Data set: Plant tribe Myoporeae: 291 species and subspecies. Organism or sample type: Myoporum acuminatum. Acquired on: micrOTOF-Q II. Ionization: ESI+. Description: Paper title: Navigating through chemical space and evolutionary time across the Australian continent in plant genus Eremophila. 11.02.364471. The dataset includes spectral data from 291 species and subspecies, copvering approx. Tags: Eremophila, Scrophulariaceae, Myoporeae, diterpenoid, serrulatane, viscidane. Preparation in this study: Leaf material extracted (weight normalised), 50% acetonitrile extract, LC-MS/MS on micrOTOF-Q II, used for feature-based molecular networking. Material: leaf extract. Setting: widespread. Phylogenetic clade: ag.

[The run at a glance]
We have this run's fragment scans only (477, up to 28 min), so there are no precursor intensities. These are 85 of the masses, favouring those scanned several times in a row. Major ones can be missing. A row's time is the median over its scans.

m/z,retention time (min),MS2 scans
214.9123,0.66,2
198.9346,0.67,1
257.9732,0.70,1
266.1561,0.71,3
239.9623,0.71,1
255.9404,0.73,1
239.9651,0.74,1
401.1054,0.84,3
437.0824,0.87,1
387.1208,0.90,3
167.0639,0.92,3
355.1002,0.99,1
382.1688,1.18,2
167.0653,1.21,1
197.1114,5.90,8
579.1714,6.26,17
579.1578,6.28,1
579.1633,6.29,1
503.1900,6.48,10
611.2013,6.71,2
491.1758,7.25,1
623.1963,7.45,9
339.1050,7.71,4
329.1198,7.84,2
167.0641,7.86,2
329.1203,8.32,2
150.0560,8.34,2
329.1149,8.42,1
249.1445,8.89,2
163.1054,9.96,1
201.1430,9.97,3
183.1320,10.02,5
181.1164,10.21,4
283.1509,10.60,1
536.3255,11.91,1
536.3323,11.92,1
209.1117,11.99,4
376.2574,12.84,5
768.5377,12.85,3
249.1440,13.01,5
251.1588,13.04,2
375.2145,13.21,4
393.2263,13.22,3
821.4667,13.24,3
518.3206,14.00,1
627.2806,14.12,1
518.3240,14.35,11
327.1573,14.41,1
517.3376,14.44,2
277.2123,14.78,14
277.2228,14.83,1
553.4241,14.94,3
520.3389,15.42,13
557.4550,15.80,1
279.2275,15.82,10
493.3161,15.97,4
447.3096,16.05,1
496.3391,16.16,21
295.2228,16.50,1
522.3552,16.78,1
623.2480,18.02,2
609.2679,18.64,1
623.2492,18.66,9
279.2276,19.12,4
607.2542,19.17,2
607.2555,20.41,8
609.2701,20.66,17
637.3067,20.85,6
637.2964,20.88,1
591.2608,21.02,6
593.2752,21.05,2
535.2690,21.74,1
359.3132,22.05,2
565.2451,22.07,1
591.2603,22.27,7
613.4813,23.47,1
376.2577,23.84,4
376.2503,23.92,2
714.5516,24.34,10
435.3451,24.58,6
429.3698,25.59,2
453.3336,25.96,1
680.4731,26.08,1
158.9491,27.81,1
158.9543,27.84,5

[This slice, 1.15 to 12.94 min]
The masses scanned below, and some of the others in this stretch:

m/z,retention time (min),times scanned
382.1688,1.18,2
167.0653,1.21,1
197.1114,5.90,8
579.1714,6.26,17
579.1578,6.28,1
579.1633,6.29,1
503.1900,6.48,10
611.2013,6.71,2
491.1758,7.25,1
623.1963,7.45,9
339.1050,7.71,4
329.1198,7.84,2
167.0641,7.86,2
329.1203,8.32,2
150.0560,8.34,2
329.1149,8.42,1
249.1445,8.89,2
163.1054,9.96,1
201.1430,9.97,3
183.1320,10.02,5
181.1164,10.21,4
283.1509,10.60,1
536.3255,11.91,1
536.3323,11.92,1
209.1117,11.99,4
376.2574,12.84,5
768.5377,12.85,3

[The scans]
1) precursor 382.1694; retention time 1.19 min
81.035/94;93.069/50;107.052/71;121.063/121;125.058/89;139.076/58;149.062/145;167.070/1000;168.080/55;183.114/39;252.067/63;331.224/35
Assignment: C15H28NO10+; most likely C15H24O10 as [M+NH4]+. No structure assigned. Estimated probability 0.97. Class: Prenol lipids.
Possible structures for C15H24O10 [M+NH4]+ (probability): 0.15 Harpagide, CC1(O)CC(O)C2(O)C=COC(OC3OC(CO)C(O)C(O)C3O)C12; 0.03 CC1(O)C(O)CC2(O)C=COC(OC3OC(CO)C(O)C(O)C3O)C21; 0.82 not listed
Peak formulas, by exact mass: 81.035 C5H5O+; 93.069 C7H9+; 121.063 C8H9O+; 125.058 C7H9O2+; 139.076 C8H11O2+; 167.070 C9H11O3+; 168.080 C12H10N+

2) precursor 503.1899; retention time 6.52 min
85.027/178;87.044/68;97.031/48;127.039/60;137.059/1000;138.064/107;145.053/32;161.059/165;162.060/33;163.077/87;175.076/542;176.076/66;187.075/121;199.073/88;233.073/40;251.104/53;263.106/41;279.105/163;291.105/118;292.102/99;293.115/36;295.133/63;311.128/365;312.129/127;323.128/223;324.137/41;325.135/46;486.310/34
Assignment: Ion formula C26H31O10+; adduct and structure open. Estimated probability 1.00.
Peak formulas, by exact mass: 85.027 C4H5O2+; 87.044 C4H7O2+; 127.039 C6H7O3+; 137.059 C8H9O2+; 161.059 C10H9O2+; 175.076 C11H11O2+; 187.075 C12H11O2+; 199.073 C13H11O2+; 251.104 C17H15O2+; 263.106 C18H15O2+; 279.105 C11H19O8+; 291.105 C12H19O8+; 295.133 C19H19O3+; 311.128 C19H19O4+; 323.128 C20H19O4+

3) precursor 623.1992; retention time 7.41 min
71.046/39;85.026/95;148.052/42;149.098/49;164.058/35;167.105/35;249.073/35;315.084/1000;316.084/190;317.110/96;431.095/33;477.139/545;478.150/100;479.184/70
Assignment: C29H35O15+; most likely C29H34O15 as [M+H]+. No structure assigned. Estimated probability 0.97.
Possible structures for C29H34O15 [M+H]+ (probability): 0.09 Pectolinarin, COc1ccc(-c2cc(=O)c3c(O)c(OC)c(OC4OC(COC5OC(C)C(O)C(O)C5O)C(O)C(O)C4O)cc3o2)cc1; 0.03 COc1cc(O)c2c(=O)c(OC)c(-c3ccc(OC4OC(COC5OC(C)C(O)C(O)C5O)C(O)C(O)C4O)cc3)oc2c1; 0.88 not listed
Peak formulas, by exact mass: 315.084 C17H15O6+; 317.110 C10H21O11+; 477.139 C23H25O11+

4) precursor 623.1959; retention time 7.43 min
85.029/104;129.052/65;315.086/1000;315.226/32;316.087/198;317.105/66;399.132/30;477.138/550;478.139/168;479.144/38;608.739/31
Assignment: C29H35O15+; most likely C29H34O15 as [M+H]+. No structure assigned. Estimated probability 0.98.
Possible structures for C29H34O15 [M+H]+ (probability): 0.09 Pectolinarin, COc1ccc(-c2cc(=O)c3c(O)c(OC)c(OC4OC(COC5OC(C)C(O)C(O)C5O)C(O)C(O)C4O)cc3o2)cc1; 0.03 COc1cc(O)c2c(=O)c(OC)c(-c3ccc(OC4OC(COC5OC(C)C(O)C(O)C5O)C(O)C(O)C4O)cc3)oc2c1; 0.88 not listed
Peak formulas, by exact mass: 85.029 C4H5O2+; 315.086 C17H15O6+; 317.105 C10H21O11+; 477.138 C23H25O11+

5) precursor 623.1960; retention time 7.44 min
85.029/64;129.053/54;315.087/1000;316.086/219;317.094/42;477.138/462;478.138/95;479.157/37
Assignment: C29H35O15+; most likely C29H34O15 as [M+H]+. No structure assigned. Estimated probability 0.98.
Possible structures for C29H34O15 [M+H]+ (probability): 0.09 Pectolinarin, COc1ccc(-c2cc(=O)c3c(O)c(OC)c(OC4OC(COC5OC(C)C(O)C(O)C5O)C(O)C(O)C4O)cc3o2)cc1; 0.03 COc1cc(O)c2c(=O)c(OC)c(-c3ccc(OC4OC(COC5OC(C)C(O)C(O)C5O)C(O)C(O)C4O)cc3)oc2c1; 0.88 not listed
Peak formulas, by exact mass: 85.029 C4H5O2+; 129.053 C6H9O3+; 315.087 C17H15O6+; 477.138 C23H25O11+

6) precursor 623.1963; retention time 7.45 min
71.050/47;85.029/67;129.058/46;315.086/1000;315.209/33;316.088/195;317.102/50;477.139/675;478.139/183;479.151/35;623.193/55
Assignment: C29H35O15+; most likely C29H34O15 as [M+H]+. No structure assigned. Estimated probability 0.98.
Possible structures for C29H34O15 [M+H]+ (probability): 0.09 Pectolinarin, COc1ccc(-c2cc(=O)c3c(O)c(OC)c(OC4OC(COC5OC(C)C(O)C(O)C5O)C(O)C(O)C4O)cc3o2)cc1; 0.03 COc1cc(O)c2c(=O)c(OC)c(-c3ccc(OC4OC(COC5OC(C)C(O)C(O)C5O)C(O)C(O)C4O)cc3)oc2c1; 0.88 not listed
Peak formulas, by exact mass: 71.050 C4H7O+; 85.029 C4H5O2+; 315.086 C17H15O6+; 317.102 C17H17O6+; 477.139 C23H25O11+; 623.193 C29H35O15+ precursor

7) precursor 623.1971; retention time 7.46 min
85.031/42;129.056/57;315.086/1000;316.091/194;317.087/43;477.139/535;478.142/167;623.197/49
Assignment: C29H35O15+; most likely C29H34O15 as [M+H]+. No structure assigned. This scan alone may not settle the call. Estimated probability 0.92.
Possible structures for C29H34O15 [M+H]+ (probability): 0.08 Pectolinarin, COc1ccc(-c2cc(=O)c3c(O)c(OC)c(OC4OC(COC5OC(C)C(O)C(O)C5O)C(O)C(O)C4O)cc3o2)cc1; 0.03 COc1cc(O)c2c(=O)c(OC)c(-c3ccc(OC4OC(COC5OC(C)C(O)C(O)C5O)C(O)C(O)C4O)cc3)oc2c1; 0.89 not listed
Peak formulas, by exact mass: 129.056 C6H9O3+; 315.086 C17H15O6+; 317.087 C13H17O9+; 477.139 C23H25O11+; 623.197 C29H35O15+ precursor

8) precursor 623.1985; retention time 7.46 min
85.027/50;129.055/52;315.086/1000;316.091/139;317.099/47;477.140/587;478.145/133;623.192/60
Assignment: C29H35O15+; most likely C29H34O15 as [M+H]+. No structure assigned. This scan alone may not settle the call. Estimated probability 0.87.
Possible structures for C29H34O15 [M+H]+ (probability): 0.07 Pectolinarin, COc1ccc(-c2cc(=O)c3c(O)c(OC)c(OC4OC(COC5OC(C)C(O)C(O)C5O)C(O)C(O)C4O)cc3o2)cc1; 0.03 COc1cc(O)c2c(=O)c(OC)c(-c3ccc(OC4OC(COC5OC(C)C(O)C(O)C5O)C(O)C(O)C4O)cc3)oc2c1; 0.90 not listed
Peak formulas, by exact mass: 85.027 C4H5O2+; 129.055 C6H9O3+; 315.086 C17H15O6+; 477.140 C23H25O11+; 623.192 C29H35O15+ precursor

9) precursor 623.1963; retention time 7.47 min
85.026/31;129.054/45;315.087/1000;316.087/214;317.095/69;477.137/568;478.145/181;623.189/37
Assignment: C29H35O15+; most likely C29H34O15 as [M+H]+. No structure assigned. This scan alone may not settle the call. Estimated probability 0.92.
Possible structures for C29H34O15 [M+H]+ (probability): 0.08 Pectolinarin, COc1ccc(-c2cc(=O)c3c(O)c(OC)c(OC4OC(COC5OC(C)C(O)C(O)C5O)C(O)C(O)C4O)cc3o2)cc1; 0.03 COc1cc(O)c2c(=O)c(OC)c(-c3ccc(OC4OC(COC5OC(C)C(O)C(O)C5O)C(O)C(O)C4O)cc3)oc2c1; 0.89 not listed
Peak formulas, by exact mass: 129.054 C6H9O3+; 315.087 C17H15O6+; 477.137 C23H25O11+; 623.189 C29H35O15+ precursor

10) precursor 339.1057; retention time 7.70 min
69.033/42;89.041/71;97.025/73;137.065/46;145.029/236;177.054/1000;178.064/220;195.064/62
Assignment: Ion formula probably C16H19O8+. Estimated probability 0.79. Class: Cinnamic acids and derivatives.
Peak formulas, by exact mass: 69.033 C4H5O+; 145.029 C9H5O2+; 177.054 C10H9O3+; 195.064 C10H11O4+

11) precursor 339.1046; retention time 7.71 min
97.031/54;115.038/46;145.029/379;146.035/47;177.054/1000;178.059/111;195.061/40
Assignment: Ion formula probably C16H19O8+. Estimated probability 0.79. Class: Cinnamic acids and derivatives.
Peak formulas, by exact mass: 115.038 C5H7O3+; 145.029 C9H5O2+; 177.054 C10H9O3+

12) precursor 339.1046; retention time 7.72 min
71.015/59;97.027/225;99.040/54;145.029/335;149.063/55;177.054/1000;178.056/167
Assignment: Ion formula probably C16H19O8+. Estimated probability 0.79. Class: Cinnamic acids and derivatives.
Peak formulas, by exact mass: 97.027 C5H5O2+; 145.029 C9H5O2+; 177.054 C10H9O3+

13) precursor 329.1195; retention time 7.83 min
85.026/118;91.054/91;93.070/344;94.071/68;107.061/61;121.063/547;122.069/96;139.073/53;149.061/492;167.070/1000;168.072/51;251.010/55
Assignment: Ion formula C15H21O8+; adduct and structure open. Estimated probability 0.98. Class: Prenol lipids. This scan alone may not settle the call.
Peak formulas, by exact mass: 91.054 C7H7+; 93.070 C7H9+; 121.063 C8H9O+; 149.061 C9H9O2+; 167.070 C9H11O3+

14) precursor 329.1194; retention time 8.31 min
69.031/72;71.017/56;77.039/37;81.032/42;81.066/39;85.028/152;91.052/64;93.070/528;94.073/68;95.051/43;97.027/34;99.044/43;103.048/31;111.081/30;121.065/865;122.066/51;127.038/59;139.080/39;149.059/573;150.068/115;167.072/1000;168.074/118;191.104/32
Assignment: C15H21O8+; most likely C15H20O8 as [M+H]+. No structure assigned. Estimated probability 0.72. Class: Prenol lipids.
Peak formulas, by exact mass: 81.032 C5H5O+; 85.028 C4H5O2+; 93.070 C7H9+; 95.051 C6H7O+; 99.044 C5H7O2+; 121.065 C8H9O+; 127.038 C6H7O3+; 149.059 C9H9O2+; 167.072 C9H11O3+

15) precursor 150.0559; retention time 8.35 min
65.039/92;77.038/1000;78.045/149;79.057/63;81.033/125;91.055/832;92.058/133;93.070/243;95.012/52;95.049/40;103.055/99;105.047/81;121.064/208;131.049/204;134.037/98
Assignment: Ion formula C8H8NO2+; adduct and structure open. Estimated probability 0.92.
Peak formulas, by exact mass: 65.039 C5H5+; 77.038 C6H5+; 81.033 C5H5O+; 91.055 C7H7+; 95.012 C5H3O2+; 95.049 C6H7O+

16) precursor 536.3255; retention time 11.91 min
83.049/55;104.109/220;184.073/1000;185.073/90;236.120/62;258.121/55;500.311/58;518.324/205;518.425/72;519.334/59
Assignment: Tentatively the lipid LPC 18:2;O (C26H50NO8P, [M+H]+). Estimated probability 0.91.
Peak formulas, by exact mass: 83.049 C5H7O+; 184.073 C5H15NO4P+; 500.311 C26H47NO6P+; 518.324 C26H49NO7P+

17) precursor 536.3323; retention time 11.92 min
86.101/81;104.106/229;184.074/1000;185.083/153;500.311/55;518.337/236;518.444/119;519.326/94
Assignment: Tentatively the lipid LPC 18:2;O (C26H50NO8P, [M+H]+). Estimated probability 0.90.
Peak formulas, by exact mass: 104.106 C5H14NO+; 500.311 C26H47NO6P+

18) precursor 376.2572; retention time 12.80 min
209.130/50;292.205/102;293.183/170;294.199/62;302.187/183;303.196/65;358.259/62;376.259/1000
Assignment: Tentatively CC(C)(C)C(=O)Nc1cc(NC(=O)C(C)(C)C)cc(NC(=O)C(C)(C)C)c1 or a related isomer (C21H33N3O3, [M+H]+). Estimated probability 0.52.
Possible structures for C21H33N3O3 [M+H]+ (probability): 0.33 CC(C)(C)C(=O)Nc1cc(NC(=O)C(C)(C)C)cc(NC(=O)C(C)(C)C)c1; 0.10 N-[3,5-bis(2-methylbutanoylamino)phenyl]-2-methylbutanamide, CCC(C)C(=O)Nc1cc(NC(=O)C(C)CC)cc(NC(=O)C(C)CC)c1; 0.03 CC(C)(C)C(=O)Nc1ccc(NC(=O)C(C)(C)C)c(NC(=O)C(C)(C)C)c1; 0.54 not listed
Peak formulas, by exact mass: 209.130 C11H17N2O2+; 293.183 C16H25N2O3+; 294.199 C19H24N3+; 302.187 C17H24N3O2+; 303.196 C19H27O3+; 376.259 C21H34N3O3+ precursor

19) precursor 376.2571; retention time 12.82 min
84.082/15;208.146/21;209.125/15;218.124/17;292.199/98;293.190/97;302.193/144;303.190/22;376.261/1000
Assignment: Ion formula probably C21H34N3O3+. This scan alone may not settle the call.

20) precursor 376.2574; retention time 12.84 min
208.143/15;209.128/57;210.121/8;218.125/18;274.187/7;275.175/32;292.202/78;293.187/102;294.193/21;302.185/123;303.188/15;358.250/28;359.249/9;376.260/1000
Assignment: Likely CC(C)(C)C(=O)Nc1cc(NC(=O)C(C)(C)C)cc(NC(=O)C(C)(C)C)c1 (C21H33N3O3, [M+H]+). Estimated probability 0.75.
Possible structures for C21H33N3O3 [M+H]+ (probability): 0.75 CC(C)(C)C(=O)Nc1cc(NC(=O)C(C)(C)C)cc(NC(=O)C(C)(C)C)c1; 0.25 not listed
Peak formulas, by exact mass: 208.143 C11H18N3O+; 209.128 C11H17N2O2+; 210.121 C10H16N3O2+; 275.175 C16H23N2O2+; 292.202 C16H26N3O2+; 302.185 C17H24N3O2+; 358.250 C21H32N3O2+; 376.260 C21H34N3O3+ precursor

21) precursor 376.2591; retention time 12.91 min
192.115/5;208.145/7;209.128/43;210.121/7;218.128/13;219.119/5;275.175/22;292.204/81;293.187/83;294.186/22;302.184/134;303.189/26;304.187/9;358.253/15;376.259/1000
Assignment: Likely CC(C)(C)C(=O)Nc1cc(NC(=O)C(C)(C)C)cc(NC(=O)C(C)(C)C)c1 (C21H33N3O3, [M+H]+). Estimated probability 0.75.
Possible structures for C21H33N3O3 [M+H]+ (probability): 0.75 CC(C)(C)C(=O)Nc1cc(NC(=O)C(C)(C)C)cc(NC(=O)C(C)(C)C)c1; 0.25 not listed
Peak formulas, by exact mass: 208.145 C11H18N3O+; 209.128 C11H17N2O2+; 210.121 C10H16N3O2+; 218.128 C12H16N3O+; 275.175 C16H23N2O2+; 294.186 C20H24NO+; 302.184 C17H24N3O2+; 358.253 C21H32N3O2+; 376.259 C21H34N3O3+ precursor

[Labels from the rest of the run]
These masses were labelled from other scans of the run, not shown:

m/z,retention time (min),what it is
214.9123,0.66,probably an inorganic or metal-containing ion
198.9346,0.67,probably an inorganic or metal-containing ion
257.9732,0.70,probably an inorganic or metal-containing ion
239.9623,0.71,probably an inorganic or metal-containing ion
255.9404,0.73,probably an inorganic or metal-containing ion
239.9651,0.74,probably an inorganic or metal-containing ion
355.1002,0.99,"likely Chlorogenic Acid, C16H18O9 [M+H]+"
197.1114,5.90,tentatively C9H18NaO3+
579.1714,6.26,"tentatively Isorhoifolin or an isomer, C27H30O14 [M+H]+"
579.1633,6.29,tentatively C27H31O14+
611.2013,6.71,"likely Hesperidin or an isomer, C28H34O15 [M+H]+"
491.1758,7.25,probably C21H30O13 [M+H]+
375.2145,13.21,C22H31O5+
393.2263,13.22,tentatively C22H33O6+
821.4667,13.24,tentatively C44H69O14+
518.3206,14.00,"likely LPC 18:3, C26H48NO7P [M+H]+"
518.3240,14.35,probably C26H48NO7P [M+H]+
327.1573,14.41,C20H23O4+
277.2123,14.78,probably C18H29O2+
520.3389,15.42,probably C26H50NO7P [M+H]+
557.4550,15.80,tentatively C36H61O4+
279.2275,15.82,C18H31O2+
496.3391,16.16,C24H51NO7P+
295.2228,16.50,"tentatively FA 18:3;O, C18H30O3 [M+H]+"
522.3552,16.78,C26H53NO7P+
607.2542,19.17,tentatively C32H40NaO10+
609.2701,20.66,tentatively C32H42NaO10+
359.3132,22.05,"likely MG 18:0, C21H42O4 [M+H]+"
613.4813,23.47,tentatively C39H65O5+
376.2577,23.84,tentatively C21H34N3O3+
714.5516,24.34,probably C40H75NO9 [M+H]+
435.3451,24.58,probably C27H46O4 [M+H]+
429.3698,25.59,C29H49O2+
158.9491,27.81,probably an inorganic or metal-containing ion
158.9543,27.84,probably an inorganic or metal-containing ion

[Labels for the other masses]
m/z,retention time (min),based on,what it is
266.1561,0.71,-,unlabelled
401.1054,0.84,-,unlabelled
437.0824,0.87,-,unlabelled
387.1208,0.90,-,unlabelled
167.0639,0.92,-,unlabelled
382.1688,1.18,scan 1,probably C15H24O10 [M+NH4]+
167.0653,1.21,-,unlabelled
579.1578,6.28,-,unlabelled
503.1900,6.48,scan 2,C26H31O10+
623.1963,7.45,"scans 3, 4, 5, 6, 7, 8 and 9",probably C29H34O15 [M+H]+
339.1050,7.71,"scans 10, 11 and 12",tentatively C16H19O8+
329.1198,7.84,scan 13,probably C15H21O8+
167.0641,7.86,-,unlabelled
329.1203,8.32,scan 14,probably C15H20O8 [M+H]+
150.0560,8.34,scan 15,C8H8NO2+
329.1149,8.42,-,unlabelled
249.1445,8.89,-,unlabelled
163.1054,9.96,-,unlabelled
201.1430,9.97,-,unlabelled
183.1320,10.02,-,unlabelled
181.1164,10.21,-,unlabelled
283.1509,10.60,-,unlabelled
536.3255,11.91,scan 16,"tentatively LPC 18:2;O, C26H50NO8P [M+H]+"
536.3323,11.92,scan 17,"tentatively LPC 18:2;O, C26H50NO8P [M+H]+"
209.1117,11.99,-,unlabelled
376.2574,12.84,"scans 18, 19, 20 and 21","likely CC(C)(C)C(=O)Nc1cc(NC(=O)C(C)(C)C)cc(NC(=O)C(C)(C)C)c1, C21H33N3O3 [M+H]+, usually a lab contaminant"
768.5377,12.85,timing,"probably [2M+NH4]+ of the molecule that gives 376.2574 (C21H33N3O3), usually a lab contaminant"
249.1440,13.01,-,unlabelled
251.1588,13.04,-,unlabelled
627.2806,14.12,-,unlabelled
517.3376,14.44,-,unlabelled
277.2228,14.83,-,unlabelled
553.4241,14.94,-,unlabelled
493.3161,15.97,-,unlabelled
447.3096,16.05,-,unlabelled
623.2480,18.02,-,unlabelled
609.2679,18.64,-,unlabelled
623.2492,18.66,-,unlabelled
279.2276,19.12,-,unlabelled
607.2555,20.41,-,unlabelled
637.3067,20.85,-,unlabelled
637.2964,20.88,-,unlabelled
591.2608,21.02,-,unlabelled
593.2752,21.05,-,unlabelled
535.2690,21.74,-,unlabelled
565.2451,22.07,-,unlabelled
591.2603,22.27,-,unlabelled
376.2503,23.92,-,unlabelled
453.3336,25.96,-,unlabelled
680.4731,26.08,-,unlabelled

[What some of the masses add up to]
- At 12.84 min, 2 masses probably come from one molecule, likely CC(C)(C)C(=O)Nc1cc(NC(=O)C(C)(C)C)cc(NC(=O)C(C)(C)C)c1 (C21H33N3O3), usually a lab contaminant: 376.2574 [M+H]+ and 768.5377 [2M+NH4]+.